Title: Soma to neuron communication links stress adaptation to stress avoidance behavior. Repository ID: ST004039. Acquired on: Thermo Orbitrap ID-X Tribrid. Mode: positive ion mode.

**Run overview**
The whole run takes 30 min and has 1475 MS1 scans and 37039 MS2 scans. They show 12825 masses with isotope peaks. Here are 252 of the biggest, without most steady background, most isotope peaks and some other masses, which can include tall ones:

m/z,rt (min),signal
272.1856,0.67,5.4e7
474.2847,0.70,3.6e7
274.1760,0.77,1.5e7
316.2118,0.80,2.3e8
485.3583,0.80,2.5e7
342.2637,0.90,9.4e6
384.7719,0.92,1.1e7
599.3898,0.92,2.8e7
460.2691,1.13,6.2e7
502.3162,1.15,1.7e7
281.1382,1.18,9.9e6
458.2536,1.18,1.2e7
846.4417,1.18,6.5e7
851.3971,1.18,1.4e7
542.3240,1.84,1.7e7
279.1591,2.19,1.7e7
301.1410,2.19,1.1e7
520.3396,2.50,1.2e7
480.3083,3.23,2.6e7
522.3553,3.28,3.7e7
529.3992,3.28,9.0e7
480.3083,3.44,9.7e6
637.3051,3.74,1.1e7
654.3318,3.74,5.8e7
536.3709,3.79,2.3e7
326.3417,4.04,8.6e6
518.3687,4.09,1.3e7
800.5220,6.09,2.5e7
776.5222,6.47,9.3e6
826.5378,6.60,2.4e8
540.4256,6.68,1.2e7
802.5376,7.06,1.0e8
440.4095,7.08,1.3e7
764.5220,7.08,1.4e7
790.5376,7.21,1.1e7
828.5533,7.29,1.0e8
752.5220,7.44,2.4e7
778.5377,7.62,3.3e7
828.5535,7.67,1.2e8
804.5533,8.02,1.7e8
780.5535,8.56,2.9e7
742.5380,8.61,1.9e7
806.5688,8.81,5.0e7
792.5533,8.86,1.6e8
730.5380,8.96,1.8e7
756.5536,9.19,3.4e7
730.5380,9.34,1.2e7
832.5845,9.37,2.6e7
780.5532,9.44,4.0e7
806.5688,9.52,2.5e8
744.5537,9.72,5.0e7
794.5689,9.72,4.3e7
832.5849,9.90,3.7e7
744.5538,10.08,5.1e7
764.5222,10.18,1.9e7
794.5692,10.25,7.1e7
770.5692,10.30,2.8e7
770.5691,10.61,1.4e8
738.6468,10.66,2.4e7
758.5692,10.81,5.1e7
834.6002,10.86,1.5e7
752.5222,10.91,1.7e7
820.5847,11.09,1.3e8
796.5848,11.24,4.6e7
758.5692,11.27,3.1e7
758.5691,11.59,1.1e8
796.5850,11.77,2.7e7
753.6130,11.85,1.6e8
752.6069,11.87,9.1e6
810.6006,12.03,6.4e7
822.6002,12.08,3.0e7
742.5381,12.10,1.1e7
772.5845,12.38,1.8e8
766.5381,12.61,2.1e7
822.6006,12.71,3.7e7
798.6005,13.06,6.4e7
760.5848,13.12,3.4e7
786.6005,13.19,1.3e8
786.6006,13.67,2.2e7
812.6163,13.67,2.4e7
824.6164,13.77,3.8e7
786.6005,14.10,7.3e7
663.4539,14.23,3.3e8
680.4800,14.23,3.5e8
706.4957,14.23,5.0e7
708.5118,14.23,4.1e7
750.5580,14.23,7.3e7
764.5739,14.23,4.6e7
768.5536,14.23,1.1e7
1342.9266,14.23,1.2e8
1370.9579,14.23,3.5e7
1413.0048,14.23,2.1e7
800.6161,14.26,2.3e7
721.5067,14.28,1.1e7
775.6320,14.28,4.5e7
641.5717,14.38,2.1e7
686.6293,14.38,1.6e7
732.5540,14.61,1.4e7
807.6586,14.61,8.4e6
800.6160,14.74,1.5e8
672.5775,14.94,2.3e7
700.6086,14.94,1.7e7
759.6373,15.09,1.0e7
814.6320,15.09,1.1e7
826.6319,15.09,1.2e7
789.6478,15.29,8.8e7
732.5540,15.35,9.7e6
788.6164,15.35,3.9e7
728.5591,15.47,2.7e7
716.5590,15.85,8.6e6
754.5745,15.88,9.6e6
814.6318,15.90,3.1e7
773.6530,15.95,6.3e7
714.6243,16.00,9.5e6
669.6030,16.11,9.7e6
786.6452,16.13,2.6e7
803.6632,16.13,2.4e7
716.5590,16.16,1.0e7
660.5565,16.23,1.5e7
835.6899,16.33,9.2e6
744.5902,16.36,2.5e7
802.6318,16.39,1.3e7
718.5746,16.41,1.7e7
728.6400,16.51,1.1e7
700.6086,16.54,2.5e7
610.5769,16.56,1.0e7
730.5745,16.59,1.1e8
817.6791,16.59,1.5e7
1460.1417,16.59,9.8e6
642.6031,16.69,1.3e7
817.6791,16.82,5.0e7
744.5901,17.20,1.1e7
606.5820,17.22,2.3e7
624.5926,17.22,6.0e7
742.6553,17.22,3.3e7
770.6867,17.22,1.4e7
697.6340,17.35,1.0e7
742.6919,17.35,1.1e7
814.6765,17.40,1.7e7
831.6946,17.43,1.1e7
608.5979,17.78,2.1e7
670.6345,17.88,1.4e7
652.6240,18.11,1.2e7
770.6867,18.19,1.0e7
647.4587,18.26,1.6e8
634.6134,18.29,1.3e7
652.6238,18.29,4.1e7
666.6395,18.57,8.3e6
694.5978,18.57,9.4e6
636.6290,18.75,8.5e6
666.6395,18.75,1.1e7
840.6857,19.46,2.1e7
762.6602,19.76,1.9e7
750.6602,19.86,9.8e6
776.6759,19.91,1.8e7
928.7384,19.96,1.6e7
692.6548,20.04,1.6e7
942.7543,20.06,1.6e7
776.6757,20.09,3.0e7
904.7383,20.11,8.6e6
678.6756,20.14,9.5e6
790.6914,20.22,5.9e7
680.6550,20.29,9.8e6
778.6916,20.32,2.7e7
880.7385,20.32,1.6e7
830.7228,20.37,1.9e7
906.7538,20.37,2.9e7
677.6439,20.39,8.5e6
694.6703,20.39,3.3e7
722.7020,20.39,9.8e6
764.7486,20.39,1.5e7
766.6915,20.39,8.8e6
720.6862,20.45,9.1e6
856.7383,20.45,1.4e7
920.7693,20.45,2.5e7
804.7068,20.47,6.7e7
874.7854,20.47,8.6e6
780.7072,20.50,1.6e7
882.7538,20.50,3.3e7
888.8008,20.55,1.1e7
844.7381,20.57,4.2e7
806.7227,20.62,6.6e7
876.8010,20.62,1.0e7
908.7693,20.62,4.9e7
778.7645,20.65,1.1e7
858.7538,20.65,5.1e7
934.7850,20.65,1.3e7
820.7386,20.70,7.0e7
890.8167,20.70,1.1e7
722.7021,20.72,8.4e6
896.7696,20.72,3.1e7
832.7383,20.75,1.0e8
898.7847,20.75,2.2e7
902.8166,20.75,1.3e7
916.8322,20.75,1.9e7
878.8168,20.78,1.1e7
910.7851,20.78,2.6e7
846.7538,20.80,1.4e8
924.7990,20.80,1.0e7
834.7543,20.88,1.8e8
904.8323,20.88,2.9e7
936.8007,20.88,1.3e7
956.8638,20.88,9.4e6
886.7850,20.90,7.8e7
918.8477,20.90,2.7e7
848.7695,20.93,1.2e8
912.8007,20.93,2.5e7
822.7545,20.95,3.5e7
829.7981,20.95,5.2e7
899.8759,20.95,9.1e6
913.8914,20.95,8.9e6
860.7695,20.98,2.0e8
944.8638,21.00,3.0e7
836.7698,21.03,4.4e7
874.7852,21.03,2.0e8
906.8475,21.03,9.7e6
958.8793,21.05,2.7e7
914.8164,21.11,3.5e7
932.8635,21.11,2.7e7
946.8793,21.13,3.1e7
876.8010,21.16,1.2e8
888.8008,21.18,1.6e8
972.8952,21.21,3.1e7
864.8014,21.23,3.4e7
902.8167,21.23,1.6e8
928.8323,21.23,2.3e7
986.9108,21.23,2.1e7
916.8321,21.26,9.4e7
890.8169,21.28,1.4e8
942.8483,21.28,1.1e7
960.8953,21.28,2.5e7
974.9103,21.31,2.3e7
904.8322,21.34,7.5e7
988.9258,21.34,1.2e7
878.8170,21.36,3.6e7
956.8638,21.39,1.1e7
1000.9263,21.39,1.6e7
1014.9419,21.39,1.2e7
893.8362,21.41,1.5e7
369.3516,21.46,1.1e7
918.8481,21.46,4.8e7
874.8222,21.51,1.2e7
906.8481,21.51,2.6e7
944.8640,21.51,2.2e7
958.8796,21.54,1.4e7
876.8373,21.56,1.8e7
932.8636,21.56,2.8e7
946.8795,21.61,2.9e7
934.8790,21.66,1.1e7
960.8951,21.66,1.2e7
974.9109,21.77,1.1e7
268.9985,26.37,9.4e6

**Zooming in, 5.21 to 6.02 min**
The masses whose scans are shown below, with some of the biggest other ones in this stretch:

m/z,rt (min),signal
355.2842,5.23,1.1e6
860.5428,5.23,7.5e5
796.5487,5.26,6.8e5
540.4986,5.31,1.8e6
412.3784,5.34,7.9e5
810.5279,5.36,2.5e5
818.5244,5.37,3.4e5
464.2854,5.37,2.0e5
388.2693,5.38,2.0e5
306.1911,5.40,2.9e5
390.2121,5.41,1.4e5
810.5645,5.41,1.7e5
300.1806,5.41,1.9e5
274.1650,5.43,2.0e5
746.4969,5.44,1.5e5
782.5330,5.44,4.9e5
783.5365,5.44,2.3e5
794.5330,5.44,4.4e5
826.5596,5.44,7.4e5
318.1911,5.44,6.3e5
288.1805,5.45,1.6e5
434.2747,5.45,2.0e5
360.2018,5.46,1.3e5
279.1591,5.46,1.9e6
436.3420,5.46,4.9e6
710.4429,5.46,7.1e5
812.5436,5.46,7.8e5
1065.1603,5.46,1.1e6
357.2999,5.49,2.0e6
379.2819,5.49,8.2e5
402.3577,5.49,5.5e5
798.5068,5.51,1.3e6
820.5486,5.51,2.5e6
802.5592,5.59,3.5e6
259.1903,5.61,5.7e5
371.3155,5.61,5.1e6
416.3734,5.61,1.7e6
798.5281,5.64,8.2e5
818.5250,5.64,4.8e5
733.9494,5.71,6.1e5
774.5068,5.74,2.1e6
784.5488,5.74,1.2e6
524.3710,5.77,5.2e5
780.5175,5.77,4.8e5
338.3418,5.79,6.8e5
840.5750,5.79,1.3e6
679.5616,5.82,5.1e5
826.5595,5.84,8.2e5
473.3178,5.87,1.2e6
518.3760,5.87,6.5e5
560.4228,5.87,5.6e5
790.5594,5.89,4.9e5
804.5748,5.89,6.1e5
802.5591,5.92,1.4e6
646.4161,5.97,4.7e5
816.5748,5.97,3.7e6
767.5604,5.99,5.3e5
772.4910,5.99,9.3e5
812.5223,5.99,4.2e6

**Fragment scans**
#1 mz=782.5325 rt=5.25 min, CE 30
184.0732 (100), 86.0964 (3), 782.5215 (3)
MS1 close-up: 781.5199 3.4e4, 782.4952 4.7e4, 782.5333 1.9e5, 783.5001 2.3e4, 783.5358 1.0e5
Tentative composition C43H77NO9P+.
Annotated peaks: 184.0732: C5H15NO4P+

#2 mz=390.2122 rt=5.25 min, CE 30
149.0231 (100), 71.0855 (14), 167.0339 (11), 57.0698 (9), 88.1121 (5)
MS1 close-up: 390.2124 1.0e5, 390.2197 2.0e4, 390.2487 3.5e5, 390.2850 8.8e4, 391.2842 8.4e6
Small ions: 71.0855 C5H11+, 57.0698 C4H9+. No confident formula. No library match. The spectrum may be mixed.

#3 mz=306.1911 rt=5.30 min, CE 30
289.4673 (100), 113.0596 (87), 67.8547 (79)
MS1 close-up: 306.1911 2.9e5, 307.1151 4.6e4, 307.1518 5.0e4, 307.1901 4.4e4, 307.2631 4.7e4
Tentative composition C14H28NO6+. This scan alone may not settle the call. Much of the strong signal is not assigned to this ion.

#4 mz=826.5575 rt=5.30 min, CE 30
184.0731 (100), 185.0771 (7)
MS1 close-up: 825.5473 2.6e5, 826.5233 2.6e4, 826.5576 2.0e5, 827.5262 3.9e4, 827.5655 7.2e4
Tentative composition C45H81NO10P+. Confidence 0.73. Likely class: Glycerophospholipids.
Annotated peaks: 184.0731: C5H15NO4P+
Candidates for C45H80NO10P [M+H]+, with the chance of each: CCCCCCCCCCCCCCCCC(=O)OCC(COP(=O)([O-])OCC[N+](C)(C)C)OC(=O)CCCC=CCC1C=CC(=O)C1C=CC(O)CCCCC (0.13); CCCCCCCCCCCCCCCCC(=O)OC(COC(=O)CCCC=CCC1C=CC(=O)C1C=CC(O)CCCCC)COP(=O)([O-])OCC[N+](C)(C)C (0.07); not listed (0.80)

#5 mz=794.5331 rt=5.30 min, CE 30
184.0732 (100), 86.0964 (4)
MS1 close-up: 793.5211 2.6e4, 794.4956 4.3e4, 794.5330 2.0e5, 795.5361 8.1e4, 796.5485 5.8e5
Probably PC 36:6;O, C44H76NO9P, as [M+H]+. Confidence 0.87.
Annotated peaks: 184.0732: C5H15NO4P+

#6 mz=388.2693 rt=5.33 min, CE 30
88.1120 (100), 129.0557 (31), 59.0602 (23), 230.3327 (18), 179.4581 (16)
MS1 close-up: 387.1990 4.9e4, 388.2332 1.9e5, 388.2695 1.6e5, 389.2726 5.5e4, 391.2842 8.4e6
Tentative composition C20H38NO6+. This scan alone may not settle the call. Confidence 0.88. The spectrum may be mixed.
Annotated peaks: 88.1120: C5H14N+

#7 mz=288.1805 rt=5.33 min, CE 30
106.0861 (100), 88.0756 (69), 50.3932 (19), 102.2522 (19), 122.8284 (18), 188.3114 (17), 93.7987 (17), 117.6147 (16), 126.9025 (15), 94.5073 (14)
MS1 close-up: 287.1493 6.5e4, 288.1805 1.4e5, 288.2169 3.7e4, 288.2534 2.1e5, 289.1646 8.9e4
Composition C14H26NO5+; not identified further. Confidence 0.92. The spectrum may be mixed.
Annotated peaks: 88.0756: C4H10NO+; 106.0861: C4H12NO2+

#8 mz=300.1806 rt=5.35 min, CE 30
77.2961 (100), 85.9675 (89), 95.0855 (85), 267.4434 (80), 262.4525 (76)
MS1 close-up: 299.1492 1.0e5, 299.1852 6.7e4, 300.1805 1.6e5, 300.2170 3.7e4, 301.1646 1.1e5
Composition C15H26NO5+; not identified further. This scan alone may not settle the call. Much of the strong signal is not assigned to this ion.

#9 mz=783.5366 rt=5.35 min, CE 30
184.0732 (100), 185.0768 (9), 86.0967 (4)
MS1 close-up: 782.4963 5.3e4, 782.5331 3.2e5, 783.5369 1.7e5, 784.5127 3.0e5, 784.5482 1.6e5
Tentative composition C43H77NO9P+.

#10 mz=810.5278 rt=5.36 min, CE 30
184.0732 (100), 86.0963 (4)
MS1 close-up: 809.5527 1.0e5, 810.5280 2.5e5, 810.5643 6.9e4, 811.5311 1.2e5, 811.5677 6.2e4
Tentative composition C42H78NNaO10P+. Confidence 0.86. Likely class: Glycerophospholipids. This ion alone may not settle the call.

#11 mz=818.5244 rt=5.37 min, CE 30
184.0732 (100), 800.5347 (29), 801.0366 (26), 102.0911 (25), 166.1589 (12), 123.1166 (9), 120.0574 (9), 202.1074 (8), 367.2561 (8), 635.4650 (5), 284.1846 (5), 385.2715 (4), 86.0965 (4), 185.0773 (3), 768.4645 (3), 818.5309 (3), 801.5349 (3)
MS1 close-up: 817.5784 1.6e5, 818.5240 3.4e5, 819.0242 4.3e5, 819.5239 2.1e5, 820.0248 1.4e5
Small ions: 166.1589 C11H20N+, 123.1166 C9H15+, 102.0911 C5H12NO+. No confident formula. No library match. The spectrum may be mixed.

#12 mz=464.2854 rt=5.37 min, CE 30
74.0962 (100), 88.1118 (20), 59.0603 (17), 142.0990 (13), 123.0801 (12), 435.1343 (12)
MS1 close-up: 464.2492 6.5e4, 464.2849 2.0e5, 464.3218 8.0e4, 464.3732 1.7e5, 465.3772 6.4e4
Tentative composition C22H42NO9+. This ion alone may not settle the call. Confidence 0.77. The spectrum may be mixed.
Annotated peaks: 74.0962: C4H12N+; 88.1118: C5H14N+; 123.0801: C8H11O+

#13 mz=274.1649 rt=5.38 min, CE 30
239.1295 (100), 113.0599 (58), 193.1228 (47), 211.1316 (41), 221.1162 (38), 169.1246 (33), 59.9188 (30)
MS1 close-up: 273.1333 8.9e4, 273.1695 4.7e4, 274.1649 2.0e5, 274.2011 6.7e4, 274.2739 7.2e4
Ion C13H24NO5+, likely [M+NH4]+ of C13H20O5; structure open. Confidence 0.96.
Annotated peaks: 113.0599: C6H9O2+; 193.1228: C12H17O2+; 211.1316: C12H19O3+; 221.1162: C13H17O3+

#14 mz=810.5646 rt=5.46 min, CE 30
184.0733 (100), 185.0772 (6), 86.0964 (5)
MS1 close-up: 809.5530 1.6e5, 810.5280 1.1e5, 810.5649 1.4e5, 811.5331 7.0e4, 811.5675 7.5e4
Tentative composition C45H81NO9P+.
Annotated peaks: 86.0964: C5H12N+; 184.0733: C5H15NO4P+

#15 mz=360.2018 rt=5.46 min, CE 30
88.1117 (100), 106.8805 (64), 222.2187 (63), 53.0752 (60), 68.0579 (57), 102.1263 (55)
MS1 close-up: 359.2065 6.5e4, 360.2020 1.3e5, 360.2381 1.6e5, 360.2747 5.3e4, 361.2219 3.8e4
Composition C17H30NO7+; not identified further. This ion alone may not settle the call. The spectrum may be mixed.

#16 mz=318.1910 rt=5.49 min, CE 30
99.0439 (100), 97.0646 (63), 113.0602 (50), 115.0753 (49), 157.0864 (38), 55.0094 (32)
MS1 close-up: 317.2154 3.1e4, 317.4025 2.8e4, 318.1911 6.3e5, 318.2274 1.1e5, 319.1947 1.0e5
Ion C15H28NO6+, likely [M+NH4]+ of C15H24O6; structure open. Confidence 0.89.
Annotated peaks: 97.0646: C6H9O+; 99.0439: C5H7O2+; 113.0602: C6H9O2+; 115.0753: C6H11O2+; 157.0864: C8H13O3+

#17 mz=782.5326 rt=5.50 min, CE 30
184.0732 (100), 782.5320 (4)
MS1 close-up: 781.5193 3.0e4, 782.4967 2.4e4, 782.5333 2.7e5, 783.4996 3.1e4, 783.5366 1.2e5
Tentative composition C43H77NO9P+.
Annotated peaks: 184.0732: C5H15NO4P+; 782.5320: C43H77NO9P+ precursor

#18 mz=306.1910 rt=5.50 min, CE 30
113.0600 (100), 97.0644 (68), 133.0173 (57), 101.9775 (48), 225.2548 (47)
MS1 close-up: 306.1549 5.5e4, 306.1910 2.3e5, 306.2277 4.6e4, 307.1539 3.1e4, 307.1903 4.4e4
Tentative composition C14H28NO6+. This scan alone may not settle the call. Confidence 0.71.
Annotated peaks: 97.0644: C6H9O+; 113.0600: C6H9O2+

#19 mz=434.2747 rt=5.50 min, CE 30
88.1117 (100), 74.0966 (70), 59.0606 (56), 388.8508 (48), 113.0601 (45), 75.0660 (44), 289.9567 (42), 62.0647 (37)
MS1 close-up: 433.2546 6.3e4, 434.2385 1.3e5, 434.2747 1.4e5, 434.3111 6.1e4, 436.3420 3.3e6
Tentative composition C21H40NO8+. This scan alone may not settle the call. The spectrum may be mixed.

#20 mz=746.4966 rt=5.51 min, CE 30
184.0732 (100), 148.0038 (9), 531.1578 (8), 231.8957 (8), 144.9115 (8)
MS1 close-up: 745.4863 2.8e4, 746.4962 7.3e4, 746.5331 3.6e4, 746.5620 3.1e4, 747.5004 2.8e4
Ion C39H73NO10P+, likely [M+H]+ of C39H72NO10P; structure open. Confidence 0.72. Likely class: Glycerophospholipids. The spectrum may be mixed.
Annotated peaks: 184.0732: C5H15NO4P+

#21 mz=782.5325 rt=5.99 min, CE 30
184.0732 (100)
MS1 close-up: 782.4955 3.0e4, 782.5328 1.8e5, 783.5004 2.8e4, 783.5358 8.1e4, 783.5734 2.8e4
Tentative composition C43H77NO9P+.
Annotated peaks: 184.0732: C5H15NO4P+

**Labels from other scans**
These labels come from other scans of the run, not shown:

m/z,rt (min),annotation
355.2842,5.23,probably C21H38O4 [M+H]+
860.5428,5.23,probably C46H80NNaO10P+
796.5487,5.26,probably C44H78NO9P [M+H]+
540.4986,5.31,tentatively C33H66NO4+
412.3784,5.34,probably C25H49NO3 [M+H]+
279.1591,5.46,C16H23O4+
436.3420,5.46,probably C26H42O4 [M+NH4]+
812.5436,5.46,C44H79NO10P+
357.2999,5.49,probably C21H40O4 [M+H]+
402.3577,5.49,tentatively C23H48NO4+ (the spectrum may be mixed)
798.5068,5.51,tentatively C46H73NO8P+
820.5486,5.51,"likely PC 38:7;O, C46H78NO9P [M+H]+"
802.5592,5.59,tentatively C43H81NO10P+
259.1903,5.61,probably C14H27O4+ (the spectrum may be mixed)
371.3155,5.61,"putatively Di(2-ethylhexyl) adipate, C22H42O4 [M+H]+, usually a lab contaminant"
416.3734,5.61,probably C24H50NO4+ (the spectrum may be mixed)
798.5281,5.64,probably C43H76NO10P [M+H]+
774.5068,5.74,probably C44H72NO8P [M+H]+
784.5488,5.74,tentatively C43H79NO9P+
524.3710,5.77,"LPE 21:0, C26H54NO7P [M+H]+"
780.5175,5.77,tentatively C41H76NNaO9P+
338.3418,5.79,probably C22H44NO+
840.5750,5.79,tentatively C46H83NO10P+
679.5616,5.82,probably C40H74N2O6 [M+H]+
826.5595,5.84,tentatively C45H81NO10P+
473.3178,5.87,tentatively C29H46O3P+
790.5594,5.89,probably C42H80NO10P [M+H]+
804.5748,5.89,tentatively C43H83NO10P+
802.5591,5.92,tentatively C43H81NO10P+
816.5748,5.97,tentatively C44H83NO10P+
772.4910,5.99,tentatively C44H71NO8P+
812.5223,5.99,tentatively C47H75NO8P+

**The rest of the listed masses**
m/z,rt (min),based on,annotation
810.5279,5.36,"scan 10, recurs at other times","tentatively C42H78NNaO10P+ (perhaps background, or a peak's tail)"
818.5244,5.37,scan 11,not assigned
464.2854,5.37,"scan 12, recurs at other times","tentatively C22H42NO9+ (the spectrum may be mixed) (perhaps background, or a peak's tail)"
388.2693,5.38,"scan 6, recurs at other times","tentatively C20H38NO6+ (the spectrum may be mixed) (perhaps background, or a peak's tail)"
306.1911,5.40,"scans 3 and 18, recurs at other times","tentatively C14H28NO6+ (the spectrum may be mixed) (perhaps background, or a peak's tail)"
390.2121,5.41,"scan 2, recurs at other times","not assigned (perhaps background, or a peak's tail)"
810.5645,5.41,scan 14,tentatively C45H81NO9P+
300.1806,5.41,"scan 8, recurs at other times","probably C15H26NO5+ (the spectrum may be mixed) (perhaps background, or a peak's tail)"
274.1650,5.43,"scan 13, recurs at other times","probably C13H20O5 [M+NH4]+ (perhaps background, or a peak's tail)"
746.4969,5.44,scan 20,probably C39H72NO10P [M+H]+ (the spectrum may be mixed)
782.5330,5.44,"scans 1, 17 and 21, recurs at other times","tentatively C43H77NO9P+ (perhaps background, or a peak's tail)"
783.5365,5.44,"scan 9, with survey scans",probably an isotope peak of 782.5330
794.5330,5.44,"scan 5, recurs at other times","likely PC 36:6;O, C44H76NO9P [M+H]+ (perhaps background, or a peak's tail)"
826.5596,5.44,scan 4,tentatively C45H81NO10P+
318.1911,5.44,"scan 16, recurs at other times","probably C15H24O6 [M+NH4]+ (perhaps background, or a peak's tail)"
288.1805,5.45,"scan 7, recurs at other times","C14H26NO5+ (the spectrum may be mixed) (perhaps background, or a peak's tail)"
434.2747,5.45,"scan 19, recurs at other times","tentatively C21H40NO8+ (the spectrum may be mixed) (perhaps background, or a peak's tail)"
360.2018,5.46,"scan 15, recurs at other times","probably C17H30NO7+ (the spectrum may be mixed) (perhaps background, or a peak's tail)"
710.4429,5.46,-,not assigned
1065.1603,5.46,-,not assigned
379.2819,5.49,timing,probably [M+Na]+ of the molecule that gives 357.2999 (C21H40O4)
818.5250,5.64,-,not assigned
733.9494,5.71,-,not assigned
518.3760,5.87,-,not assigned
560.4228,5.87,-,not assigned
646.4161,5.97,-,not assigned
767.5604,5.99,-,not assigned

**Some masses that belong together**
- At 5.49 min, 2 masses probably come from one molecule, C21H40O4: 357.2999 [M+H]+ and 379.2819 [M+Na]+.